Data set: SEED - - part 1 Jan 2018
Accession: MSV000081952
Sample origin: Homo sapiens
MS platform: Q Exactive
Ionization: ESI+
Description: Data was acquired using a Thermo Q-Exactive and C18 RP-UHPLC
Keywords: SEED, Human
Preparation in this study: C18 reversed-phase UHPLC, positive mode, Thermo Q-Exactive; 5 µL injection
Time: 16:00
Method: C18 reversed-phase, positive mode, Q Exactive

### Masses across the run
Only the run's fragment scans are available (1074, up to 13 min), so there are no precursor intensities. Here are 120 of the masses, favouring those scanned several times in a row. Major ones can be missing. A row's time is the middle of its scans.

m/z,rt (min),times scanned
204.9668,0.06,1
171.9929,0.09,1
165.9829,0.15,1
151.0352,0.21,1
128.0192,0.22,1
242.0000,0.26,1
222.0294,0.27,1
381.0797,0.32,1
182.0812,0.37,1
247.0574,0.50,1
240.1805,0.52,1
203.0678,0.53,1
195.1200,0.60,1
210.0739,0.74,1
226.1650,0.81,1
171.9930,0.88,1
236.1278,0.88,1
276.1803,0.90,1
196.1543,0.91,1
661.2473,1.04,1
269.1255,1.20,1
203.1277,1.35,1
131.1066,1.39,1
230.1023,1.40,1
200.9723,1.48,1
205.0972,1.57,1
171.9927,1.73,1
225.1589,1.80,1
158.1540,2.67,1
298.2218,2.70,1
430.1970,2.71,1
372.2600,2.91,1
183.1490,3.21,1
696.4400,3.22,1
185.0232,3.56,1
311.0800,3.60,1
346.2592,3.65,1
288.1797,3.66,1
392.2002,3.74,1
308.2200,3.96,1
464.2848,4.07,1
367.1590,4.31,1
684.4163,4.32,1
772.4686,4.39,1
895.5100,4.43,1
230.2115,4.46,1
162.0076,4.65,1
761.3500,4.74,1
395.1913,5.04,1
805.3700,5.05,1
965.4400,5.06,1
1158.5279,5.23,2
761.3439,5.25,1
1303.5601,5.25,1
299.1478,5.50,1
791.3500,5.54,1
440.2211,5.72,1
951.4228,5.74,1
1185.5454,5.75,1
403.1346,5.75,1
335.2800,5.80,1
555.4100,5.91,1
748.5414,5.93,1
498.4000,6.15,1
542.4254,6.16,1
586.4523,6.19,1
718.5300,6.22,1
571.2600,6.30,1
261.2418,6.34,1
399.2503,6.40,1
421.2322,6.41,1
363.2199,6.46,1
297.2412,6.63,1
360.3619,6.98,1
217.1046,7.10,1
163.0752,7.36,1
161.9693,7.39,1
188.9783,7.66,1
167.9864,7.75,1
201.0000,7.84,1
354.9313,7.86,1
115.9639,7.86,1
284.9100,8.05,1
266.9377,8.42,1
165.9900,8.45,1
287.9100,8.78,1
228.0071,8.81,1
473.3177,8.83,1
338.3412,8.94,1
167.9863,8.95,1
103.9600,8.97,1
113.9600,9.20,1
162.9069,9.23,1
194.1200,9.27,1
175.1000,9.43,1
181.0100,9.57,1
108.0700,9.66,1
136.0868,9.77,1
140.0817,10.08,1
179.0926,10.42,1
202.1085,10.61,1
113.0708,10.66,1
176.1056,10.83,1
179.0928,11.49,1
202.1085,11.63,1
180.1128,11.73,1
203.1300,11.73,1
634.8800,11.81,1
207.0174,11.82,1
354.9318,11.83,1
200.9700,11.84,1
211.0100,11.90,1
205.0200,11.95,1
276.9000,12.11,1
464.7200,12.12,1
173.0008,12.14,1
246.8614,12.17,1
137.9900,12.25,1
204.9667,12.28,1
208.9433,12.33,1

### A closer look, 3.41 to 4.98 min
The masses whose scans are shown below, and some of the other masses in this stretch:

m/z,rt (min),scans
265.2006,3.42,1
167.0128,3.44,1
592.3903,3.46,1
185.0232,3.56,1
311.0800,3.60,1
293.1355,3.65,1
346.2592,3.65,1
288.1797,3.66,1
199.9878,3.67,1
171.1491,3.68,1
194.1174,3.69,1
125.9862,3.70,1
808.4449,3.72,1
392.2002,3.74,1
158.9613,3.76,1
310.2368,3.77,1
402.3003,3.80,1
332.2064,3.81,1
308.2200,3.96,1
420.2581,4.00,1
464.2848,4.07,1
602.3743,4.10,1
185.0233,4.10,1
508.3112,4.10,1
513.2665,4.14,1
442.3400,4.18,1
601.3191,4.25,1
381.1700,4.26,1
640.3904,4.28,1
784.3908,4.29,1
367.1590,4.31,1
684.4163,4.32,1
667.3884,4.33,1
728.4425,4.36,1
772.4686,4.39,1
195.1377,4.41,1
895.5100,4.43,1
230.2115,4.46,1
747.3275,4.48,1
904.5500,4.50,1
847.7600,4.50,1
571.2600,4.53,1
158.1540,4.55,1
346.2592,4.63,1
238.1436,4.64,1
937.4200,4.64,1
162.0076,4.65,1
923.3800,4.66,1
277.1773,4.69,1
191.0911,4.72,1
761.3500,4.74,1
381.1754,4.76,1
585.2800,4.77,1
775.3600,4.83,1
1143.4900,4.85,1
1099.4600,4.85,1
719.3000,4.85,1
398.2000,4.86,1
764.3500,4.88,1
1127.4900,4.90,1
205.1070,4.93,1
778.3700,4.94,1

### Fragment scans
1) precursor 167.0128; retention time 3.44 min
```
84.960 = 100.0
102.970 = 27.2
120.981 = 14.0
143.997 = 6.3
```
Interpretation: Likely inorganic or metal-containing ion. (p = 0.80)

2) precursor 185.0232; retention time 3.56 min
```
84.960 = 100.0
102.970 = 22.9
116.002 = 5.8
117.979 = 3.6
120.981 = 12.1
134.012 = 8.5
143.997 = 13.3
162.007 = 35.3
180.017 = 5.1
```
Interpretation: Probably not a sample metabolite as such: calcium adduct ion, CaC5H9N2O3+. (p = 0.93)

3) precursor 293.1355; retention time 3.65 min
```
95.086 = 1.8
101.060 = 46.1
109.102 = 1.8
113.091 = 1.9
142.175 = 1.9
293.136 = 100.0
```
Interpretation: [M+Na]+ of C14H22O5; best candidate, uncertain: 2-[2-[2-(2-phenoxyethoxy)ethoxy]ethoxy]ethanol, OCCOCCOCCOCCOc1ccccc1. Another ion of the same compound would help confirm this. (p = 0.69).
Assigned peaks:
- 101.060 C5H9O2+
- 293.136 C14H22NaO5+ (precursor)

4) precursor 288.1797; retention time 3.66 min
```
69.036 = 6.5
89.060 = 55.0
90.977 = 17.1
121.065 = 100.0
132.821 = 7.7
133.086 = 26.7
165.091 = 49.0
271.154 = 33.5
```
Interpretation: Elutes with scan 3, and the two masses fit one molecule, C14H22O5, as [M+Na]+ there and [M+NH4]+ here. Likely 2-[2-[2-(2-phenoxyethoxy)ethoxy]ethoxy]ethanol, OCCOCCOCCOCCOc1ccccc1 (C14H22O5, [M+NH4]+). (p = 0.74).
Chance of each structure for C14H22O5 [M+NH4]+:
- 0.74 2-[2-[2-(2-phenoxyethoxy)ethoxy]ethoxy]ethanol, OCCOCCOCCOCCOc1ccccc1
- 0.26 not listed
Assigned peaks:
- 89.060 C4H9O2+
- 121.065 C8H9O+
- 133.086 C6H13O3+
- 271.154 C14H23O5+

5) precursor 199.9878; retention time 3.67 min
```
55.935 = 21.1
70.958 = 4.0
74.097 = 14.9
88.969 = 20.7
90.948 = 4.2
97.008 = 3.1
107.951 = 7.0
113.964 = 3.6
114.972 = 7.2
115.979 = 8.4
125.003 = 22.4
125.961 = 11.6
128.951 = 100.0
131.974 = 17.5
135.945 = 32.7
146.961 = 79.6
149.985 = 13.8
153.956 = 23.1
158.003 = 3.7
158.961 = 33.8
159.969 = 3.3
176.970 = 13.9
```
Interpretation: Likely inorganic or metal-containing ion. (p = 0.80)

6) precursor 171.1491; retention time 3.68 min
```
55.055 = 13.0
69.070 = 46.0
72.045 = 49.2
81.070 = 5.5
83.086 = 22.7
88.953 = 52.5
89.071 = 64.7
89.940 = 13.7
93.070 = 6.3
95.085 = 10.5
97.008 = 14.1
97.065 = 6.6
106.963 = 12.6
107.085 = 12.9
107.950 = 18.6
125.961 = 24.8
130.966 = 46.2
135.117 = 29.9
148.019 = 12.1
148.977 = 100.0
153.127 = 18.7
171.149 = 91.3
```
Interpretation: Ion C9H19N2O+, likely [M+H]+ of C9H18N2O; structure open. Some main peaks are unassigned, so the spectrum may be mixed.

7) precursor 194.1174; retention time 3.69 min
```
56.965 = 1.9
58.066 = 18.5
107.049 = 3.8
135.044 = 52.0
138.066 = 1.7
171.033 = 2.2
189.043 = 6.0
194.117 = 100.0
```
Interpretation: [M]+ of C11H16NO2; best candidate, uncertain: (4-carboxyphenyl)methyl-trimethylazanium, C[N+](C)(C)Cc1ccc(C(=O)O)cc1. (p = 0.56).
Chance of each structure for C11H16NO2 [M]+:
- 0.56 (4-carboxyphenyl)methyl-trimethylazanium, C[N+](C)(C)Cc1ccc(C(=O)O)cc1
- 0.06 (3-carboxyphenyl)methyl-trimethylazanium, C[N+](C)(C)Cc1cccc(C(=O)O)c1
- 0.38 not listed
Assigned peaks:
- 58.066 C3H8N+
- 107.049 C7H7O+
- 135.044 C8H7O2+
- 194.117 C11H16NO2+ (precursor)

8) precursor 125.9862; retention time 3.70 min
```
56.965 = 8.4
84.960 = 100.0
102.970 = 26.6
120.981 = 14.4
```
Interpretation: Probably not a sample metabolite as such: calcium adduct ion, CaC3H4NO2+. (p = 0.65)

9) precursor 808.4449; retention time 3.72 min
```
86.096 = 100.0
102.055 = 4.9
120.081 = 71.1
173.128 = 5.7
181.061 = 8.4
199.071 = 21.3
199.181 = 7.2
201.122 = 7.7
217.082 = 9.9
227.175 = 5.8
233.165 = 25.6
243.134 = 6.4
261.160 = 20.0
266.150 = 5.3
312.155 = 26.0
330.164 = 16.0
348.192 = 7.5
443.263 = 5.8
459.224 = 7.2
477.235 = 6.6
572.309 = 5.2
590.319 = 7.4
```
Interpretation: Ion C38H62N7O12+, likely [M+H]+ of C38H61N7O12; structure open. (p = 0.88).
Assigned peaks:
- 86.096 C5H12N+
- 102.055 C4H8NO2+
- 120.081 C8H10N+
- 173.128 C8H17N2O2+
- 181.061 C8H9N2O3+
- 199.071 C8H11N2O4+
- 199.181 C11H23N2O+
- 217.082 C8H13N2O5+
- 227.175 C12H23N2O2+
- 233.165 C14H21N2O+
- 243.134 C11H19N2O4+
- 261.160 C15H21N2O2+
- 266.150 C13H20N3O3+
- 312.155 C14H22N3O5+
- 348.192 C18H26N3O4+

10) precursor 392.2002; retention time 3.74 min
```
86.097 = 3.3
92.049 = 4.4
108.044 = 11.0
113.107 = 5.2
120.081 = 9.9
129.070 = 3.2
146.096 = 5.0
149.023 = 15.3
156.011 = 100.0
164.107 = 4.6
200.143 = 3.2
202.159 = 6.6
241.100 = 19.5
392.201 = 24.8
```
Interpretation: Likely CC(C)CN(CC(O)C(N)Cc1ccccc1)S(=O)(=O)c1ccc(N)cc1 (C20H29N3O3S, [M+H]+). (p = 0.71).
Chance of each structure for C20H29N3O3S [M+H]+:
- 0.71 CC(C)CN(CC(O)C(N)Cc1ccccc1)S(=O)(=O)c1ccc(N)cc1
- 0.29 not listed
Assigned peaks:
- 92.049 C6H6N+
- 108.044 C6H6NO+
- 113.107 C6H13N2+
- 120.081 C8H10N+
- 146.096 C10H12N+
- 149.023 C8H5O3+
- 156.011 C6H6NO2S+
- 164.107 C10H14NO+
- 202.159 C14H20N+
- 241.100 C11H17N2O2S+
- 392.201 C20H30N3O3S+ (precursor)

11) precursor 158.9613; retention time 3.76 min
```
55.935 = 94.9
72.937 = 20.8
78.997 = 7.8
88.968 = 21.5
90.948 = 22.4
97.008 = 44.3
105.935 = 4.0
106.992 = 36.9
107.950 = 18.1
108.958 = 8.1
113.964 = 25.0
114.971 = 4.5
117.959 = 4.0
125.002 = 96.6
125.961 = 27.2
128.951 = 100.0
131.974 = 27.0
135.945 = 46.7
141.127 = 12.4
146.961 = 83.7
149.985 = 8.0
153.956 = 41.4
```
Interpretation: Likely salt cluster ion. (p = 0.80)

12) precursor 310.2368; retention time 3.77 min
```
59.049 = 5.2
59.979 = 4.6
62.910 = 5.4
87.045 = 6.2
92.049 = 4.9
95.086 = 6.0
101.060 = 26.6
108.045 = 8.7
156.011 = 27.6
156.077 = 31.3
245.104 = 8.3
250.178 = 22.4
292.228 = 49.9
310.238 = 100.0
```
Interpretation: Ion formula probably C18H32NO3+. A better scan would help confirm this. (p = 0.89).
Assigned peaks:
- 59.049 C3H7O+
- 87.045 C4H7O2+
- 92.049 C6H6N+
- 95.086 C7H11+
- 101.060 C5H9O2+
- 108.045 C6H6NO+
- 292.228 C18H30NO2+
- 310.238 C18H32NO3+ (precursor)

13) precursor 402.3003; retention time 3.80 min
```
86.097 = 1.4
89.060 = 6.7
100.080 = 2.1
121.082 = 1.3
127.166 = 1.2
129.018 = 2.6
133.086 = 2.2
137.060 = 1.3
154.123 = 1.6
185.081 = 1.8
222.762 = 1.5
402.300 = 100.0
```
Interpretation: Ion formula probably C25H40NO3+. (p = 0.65).
Assigned peaks:
- 86.097 C5H12N+
- 137.060 C8H9O2+
- 154.123 C9H16NO+
- 402.300 C25H40NO3+ (precursor)

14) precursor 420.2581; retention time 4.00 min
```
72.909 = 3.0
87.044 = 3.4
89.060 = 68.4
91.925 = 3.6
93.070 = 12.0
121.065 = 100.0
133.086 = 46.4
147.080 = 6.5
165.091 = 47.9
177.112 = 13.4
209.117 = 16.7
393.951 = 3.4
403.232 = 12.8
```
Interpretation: Likely OCCOCCOCCOCCOCCOCCOCCOc1ccccc1 (C20H34O8, [M+NH4]+). (p = 0.78).
Chance of each structure for C20H34O8 [M+NH4]+:
- 0.78 OCCOCCOCCOCCOCCOCCOCCOc1ccccc1
- 0.22 not listed
Assigned peaks:
- 89.060 C4H9O2+
- 93.070 C7H9+
- 121.065 C8H9O+
- 133.086 C6H13O3+
- 147.080 C10H11O+
- 165.091 C10H13O2+
- 177.112 C8H17O4+
- 209.117 C12H17O3+
- 403.232 C20H35O8+

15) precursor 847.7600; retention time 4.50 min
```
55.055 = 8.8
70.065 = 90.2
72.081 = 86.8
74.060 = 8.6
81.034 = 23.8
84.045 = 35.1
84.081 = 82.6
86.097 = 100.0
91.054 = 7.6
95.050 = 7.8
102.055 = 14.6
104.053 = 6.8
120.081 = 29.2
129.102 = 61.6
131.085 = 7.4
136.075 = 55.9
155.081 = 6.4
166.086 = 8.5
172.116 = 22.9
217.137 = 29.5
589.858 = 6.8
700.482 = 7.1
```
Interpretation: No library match. No confident formula. By mass alone: 136.075 C8H10NO+, 131.085 C10H11+, 129.102 C6H13N2O+, 120.081 C8H10N+, 102.055 C4H8NO2+, 95.050 C6H7O+, 91.054 C7H7+, 86.097 C5H12N+, 84.081 C5H10N+, 84.045 C4H6NO+, 81.034 C5H5O+, 74.060 C3H8NO+, 72.081 C4H10N+, 70.065 C4H8N+, 55.055 C4H7+. Possible markers: 136.075 (tyrosine immonium), 120.081 (phenylalanine immonium), 86.097 (leucine or isoleucine immonium).

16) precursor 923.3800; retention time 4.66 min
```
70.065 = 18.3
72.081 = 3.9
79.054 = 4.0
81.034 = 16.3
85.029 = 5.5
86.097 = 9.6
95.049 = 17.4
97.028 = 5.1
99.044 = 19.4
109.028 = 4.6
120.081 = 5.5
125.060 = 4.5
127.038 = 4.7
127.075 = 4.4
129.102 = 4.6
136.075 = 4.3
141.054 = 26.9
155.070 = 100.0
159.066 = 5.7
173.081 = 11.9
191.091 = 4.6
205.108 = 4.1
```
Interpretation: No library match. No confident formula. By mass alone: 173.081 C8H13O4+, 155.070 C8H11O3+, 120.081 C8H10N+, 99.044 C5H7O2+, 97.028 C5H5O2+, 95.049 C6H7O+, 86.097 C5H12N+, 85.029 C4H5O2+, 81.034 C5H5O+, 70.065 C4H8N+. Possible markers: 70.065 (proline immonium).

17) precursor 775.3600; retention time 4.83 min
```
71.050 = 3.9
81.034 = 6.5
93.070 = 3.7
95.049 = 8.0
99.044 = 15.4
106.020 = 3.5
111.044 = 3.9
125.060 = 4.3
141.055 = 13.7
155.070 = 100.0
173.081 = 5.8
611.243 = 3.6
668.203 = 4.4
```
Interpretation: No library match. No confident formula. By mass alone: 155.070 C8H11O3+, 141.055 C7H9O3+, 95.049 C6H7O+, 81.034 C5H5O+.

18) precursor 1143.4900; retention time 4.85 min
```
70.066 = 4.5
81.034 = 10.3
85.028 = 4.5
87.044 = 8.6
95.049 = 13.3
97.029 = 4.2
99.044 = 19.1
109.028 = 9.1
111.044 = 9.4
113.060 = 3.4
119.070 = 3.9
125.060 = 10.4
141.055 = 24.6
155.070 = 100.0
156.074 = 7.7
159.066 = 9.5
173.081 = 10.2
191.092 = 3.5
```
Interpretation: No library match. No confident formula. By mass alone: 155.070 C8H11O3+, 141.055 C7H9O3+, 125.060 C7H9O2+, 111.044 C6H7O2+, 109.028 C6H5O2+, 99.044 C5H7O2+, 95.049 C6H7O+, 87.044 C4H7O2+, 81.034 C5H5O+.

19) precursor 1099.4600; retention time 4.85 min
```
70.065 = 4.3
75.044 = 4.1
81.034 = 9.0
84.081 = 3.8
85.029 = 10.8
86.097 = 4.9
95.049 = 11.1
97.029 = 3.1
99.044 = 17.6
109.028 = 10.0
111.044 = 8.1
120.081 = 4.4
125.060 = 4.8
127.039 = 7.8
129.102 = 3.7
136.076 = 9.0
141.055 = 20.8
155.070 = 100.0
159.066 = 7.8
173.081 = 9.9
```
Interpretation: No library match. No confident formula. By mass alone: 155.070 C8H11O3+, 141.055 C7H9O3+, 136.076 C8H10NO+, 127.039 C6H7O3+, 111.044 C6H7O2+, 109.028 C6H5O2+, 99.044 C5H7O2+, 95.049 C6H7O+, 85.029 C4H5O2+, 81.034 C5H5O+.

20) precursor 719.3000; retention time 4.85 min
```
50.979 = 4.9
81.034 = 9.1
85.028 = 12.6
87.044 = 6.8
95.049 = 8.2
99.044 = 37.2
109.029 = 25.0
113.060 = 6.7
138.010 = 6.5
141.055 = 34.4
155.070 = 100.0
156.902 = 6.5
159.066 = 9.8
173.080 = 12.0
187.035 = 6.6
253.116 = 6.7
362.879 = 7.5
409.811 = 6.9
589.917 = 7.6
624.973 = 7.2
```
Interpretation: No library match. No confident formula. By mass alone: 155.070 C8H11O3+, 141.055 C7H9O3+, 113.060 C6H9O2+, 109.029 C6H5O2+, 99.044 C5H7O2+, 95.049 C6H7O+, 87.044 C4H7O2+, 85.028 C4H5O2+, 81.034 C5H5O+.

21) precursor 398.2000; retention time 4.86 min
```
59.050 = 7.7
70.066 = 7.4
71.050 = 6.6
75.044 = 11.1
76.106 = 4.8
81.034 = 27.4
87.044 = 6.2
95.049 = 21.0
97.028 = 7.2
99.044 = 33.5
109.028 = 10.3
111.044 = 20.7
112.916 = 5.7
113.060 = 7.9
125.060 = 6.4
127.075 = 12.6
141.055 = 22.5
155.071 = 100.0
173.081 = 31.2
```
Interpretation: Ion C16H32NO10+, likely [M+NH4]+ of C16H28O10; structure open. (p = 0.82).
Assigned peaks:
- 59.050 C3H7O+
- 71.050 C4H7O+
- 75.044 C3H7O2+
- 81.034 C5H5O+
- 87.044 C4H7O2+
- 95.049 C6H7O+
- 97.028 C5H5O2+
- 99.044 C5H7O2+
- 109.028 C6H5O2+
- 111.044 C6H7O2+
- 113.060 C6H9O2+
- 125.060 C7H9O2+
- 127.075 C7H11O2+
- 141.055 C7H9O3+
- 155.071 C8H11O3+
- 173.081 C8H13O4+

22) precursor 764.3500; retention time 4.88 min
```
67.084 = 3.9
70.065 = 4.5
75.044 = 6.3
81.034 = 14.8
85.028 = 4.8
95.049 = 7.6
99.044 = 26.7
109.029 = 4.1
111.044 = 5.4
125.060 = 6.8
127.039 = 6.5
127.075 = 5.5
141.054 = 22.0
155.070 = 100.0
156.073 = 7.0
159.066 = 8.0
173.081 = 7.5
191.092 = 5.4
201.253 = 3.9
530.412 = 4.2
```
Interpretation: Ion C31H58NO20+, likely [M+NH4]+ of C31H54O20; structure open. (p = 0.85).
Assigned peaks:
- 75.044 C3H7O2+
- 81.034 C5H5O+
- 85.028 C4H5O2+
- 95.049 C6H7O+
- 99.044 C5H7O2+
- 109.029 C6H5O2+
- 111.044 C6H7O2+
- 125.060 C7H9O2+
- 127.039 C6H7O3+
- 127.075 C7H11O2+
- 141.054 C7H9O3+
- 155.070 C8H11O3+
- 159.066 C7H11O4+
- 173.081 C8H13O4+
- 191.092 C8H15O5+

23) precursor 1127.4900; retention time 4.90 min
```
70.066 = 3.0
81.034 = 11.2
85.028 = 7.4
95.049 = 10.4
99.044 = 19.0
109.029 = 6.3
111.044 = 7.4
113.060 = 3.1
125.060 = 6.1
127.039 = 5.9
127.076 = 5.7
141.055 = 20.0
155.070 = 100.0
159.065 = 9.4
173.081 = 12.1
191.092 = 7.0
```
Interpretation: Tentatively Demethyl chromomycin A4, COC(C(=O)C(O)C(C)O)C1Cc2cc3cc(OC4CC(OC5CC(O)C(OC)C(C)O5)C(OC(C)=O)C(C)O4)c(C)c(O)c3c(O)c2C(=O)C1OC1CC(OC2CC(OC3CC(C)(O)C(O)C(C)O3)C(O)C(C)O2)C(O)CO1 or a related isomer (C54H78O25, [M+H]+). (p = 0.51).
Assigned peaks:
- 81.034 C5H5O+
- 85.028 C4H5O2+
- 95.049 C6H7O+
- 99.044 C5H7O2+
- 109.029 C6H5O2+
- 111.044 C6H7O2+
- 125.060 C7H9O2+
- 127.039 C6H7O3+
- 127.076 C7H11O2+
- 141.055 C7H9O3+
- 155.070 C8H11O3+
- 159.065 C7H11O4+
- 173.081 C8H13O4+
- 191.092 C8H15O5+

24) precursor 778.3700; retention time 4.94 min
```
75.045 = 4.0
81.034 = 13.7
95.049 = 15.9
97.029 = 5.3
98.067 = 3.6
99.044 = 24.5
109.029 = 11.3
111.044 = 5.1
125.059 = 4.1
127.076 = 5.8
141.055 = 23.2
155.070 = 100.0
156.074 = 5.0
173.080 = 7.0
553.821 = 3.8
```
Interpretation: Ion formula probably C32H60NO20+. (p = 0.66).
Assigned peaks:
- 81.034 C5H5O+
- 95.049 C6H7O+
- 97.029 C5H5O2+
- 99.044 C5H7O2+
- 109.029 C6H5O2+
- 111.044 C6H7O2+
- 125.059 C7H9O2+
- 127.076 C7H11O2+
- 141.055 C7H9O3+
- 155.070 C8H11O3+
- 173.080 C8H13O4+

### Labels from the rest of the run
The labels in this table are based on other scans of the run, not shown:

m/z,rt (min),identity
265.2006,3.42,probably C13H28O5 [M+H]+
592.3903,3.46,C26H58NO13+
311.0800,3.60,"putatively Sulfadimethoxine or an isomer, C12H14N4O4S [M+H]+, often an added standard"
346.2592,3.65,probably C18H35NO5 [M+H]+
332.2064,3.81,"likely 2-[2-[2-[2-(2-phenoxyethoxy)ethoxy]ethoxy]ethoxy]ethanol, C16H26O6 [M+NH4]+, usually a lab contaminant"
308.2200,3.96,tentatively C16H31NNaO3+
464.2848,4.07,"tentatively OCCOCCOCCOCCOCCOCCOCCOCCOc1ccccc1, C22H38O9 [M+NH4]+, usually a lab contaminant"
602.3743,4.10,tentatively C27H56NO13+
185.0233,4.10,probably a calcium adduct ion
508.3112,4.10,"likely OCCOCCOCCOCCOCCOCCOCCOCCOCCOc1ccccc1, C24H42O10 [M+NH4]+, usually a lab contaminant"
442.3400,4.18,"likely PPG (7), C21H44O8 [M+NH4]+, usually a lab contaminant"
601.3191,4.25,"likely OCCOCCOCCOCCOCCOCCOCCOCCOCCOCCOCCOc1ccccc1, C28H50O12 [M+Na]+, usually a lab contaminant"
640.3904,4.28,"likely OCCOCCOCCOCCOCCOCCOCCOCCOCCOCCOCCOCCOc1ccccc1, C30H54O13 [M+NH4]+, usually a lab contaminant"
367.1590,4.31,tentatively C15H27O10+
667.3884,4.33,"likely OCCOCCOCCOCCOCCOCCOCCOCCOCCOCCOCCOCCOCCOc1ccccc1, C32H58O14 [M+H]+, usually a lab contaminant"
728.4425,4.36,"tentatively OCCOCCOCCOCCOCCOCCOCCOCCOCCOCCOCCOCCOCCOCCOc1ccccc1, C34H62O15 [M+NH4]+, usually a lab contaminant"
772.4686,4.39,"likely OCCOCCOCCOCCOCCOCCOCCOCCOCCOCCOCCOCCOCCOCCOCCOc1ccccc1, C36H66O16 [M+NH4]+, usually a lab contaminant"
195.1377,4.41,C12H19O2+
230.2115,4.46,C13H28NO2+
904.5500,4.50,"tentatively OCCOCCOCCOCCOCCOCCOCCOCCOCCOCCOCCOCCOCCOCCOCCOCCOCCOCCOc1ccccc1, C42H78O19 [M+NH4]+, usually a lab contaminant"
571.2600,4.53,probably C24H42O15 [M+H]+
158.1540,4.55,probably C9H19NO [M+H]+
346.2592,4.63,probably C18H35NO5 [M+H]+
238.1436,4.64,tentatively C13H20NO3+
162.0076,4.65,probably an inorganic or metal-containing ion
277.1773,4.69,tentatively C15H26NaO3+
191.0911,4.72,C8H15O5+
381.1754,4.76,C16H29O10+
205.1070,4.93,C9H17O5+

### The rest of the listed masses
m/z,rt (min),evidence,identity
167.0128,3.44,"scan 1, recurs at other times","probably an inorganic or metal-containing ion (perhaps background, or a peak's tail)"
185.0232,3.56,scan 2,probably a calcium adduct ion
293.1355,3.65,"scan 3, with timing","probably [M+Na]+ of the molecule that gives 288.1797 (C14H22O5), usually a lab contaminant"
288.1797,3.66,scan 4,"likely 2-[2-[2-(2-phenoxyethoxy)ethoxy]ethoxy]ethanol, C14H22O5 [M+NH4]+, usually a lab contaminant"
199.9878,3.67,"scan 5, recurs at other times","probably an inorganic or metal-containing ion (perhaps background, or a peak's tail)"
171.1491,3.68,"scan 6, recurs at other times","probably C9H18N2O [M+H]+ (the spectrum may be mixed) (perhaps background, or a peak's tail)"
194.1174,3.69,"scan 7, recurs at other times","tentatively (4-carboxyphenyl)methyl-trimethylazanium, C11H16NO2 [M]+, usually a lab contaminant (perhaps background, or a peak's tail)"
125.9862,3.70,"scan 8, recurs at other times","probably a calcium adduct ion (perhaps background, or a peak's tail)"
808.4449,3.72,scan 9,probably C38H61N7O12 [M+H]+
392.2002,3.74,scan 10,"likely CC(C)CN(CC(O)C(N)Cc1ccccc1)S(=O)(=O)c1ccc(N)cc1, C20H29N3O3S [M+H]+"
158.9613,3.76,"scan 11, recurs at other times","probably a salt cluster ion (perhaps background, or a peak's tail)"
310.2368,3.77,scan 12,tentatively C18H32NO3+
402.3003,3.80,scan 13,tentatively C25H40NO3+
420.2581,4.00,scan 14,"likely OCCOCCOCCOCCOCCOCCOCCOc1ccccc1, C20H34O8 [M+NH4]+, usually a lab contaminant"
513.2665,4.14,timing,"probably [M+Na]+ of the molecule that gives 508.3112 (likely OCCOCCOCCOCCOCCOCCOCCOCCOCCOc1ccccc1), usually a lab contaminant"
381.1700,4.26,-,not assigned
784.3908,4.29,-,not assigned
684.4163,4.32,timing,"probably [M+NH4]+ of the molecule that gives 667.3884 (C32H58O14), usually a lab contaminant"
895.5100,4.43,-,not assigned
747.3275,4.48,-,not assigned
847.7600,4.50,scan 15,not assigned
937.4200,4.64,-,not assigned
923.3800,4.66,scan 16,not assigned
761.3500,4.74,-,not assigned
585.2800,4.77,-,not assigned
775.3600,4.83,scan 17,not assigned
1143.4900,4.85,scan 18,not assigned
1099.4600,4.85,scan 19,not assigned
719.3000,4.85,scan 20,not assigned
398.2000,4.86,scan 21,probably C16H28O10 [M+NH4]+
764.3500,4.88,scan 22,probably C31H54O20 [M+NH4]+
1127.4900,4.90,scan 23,"tentatively Demethyl chromomycin A4 or an isomer, C54H78O25 [M+H]+"
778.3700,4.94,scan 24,tentatively C32H60NO20+

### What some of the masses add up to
- At 3.66 min, 2 masses probably come from one molecule, likely 2-[2-[2-(2-phenoxyethoxy)ethoxy]ethoxy]ethanol (C14H22O5), usually a lab contaminant: 288.1797 [M+NH4]+ and 293.1355 [M+Na]+.
- At 4.10 min, 2 masses probably come from one molecule, likely OCCOCCOCCOCCOCCOCCOCCOCCOCCOc1ccccc1 (C24H42O10), usually a lab contaminant: 508.3112 [M+NH4]+ and 513.2665 [M+Na]+.
- At 4.33 min, 2 masses probably come from one molecule, likely OCCOCCOCCOCCOCCOCCOCCOCCOCCOCCOCCOCCOCCOc1ccccc1 (C32H58O14), usually a lab contaminant: 667.3884 [M+H]+ and 684.4163 [M+NH4]+.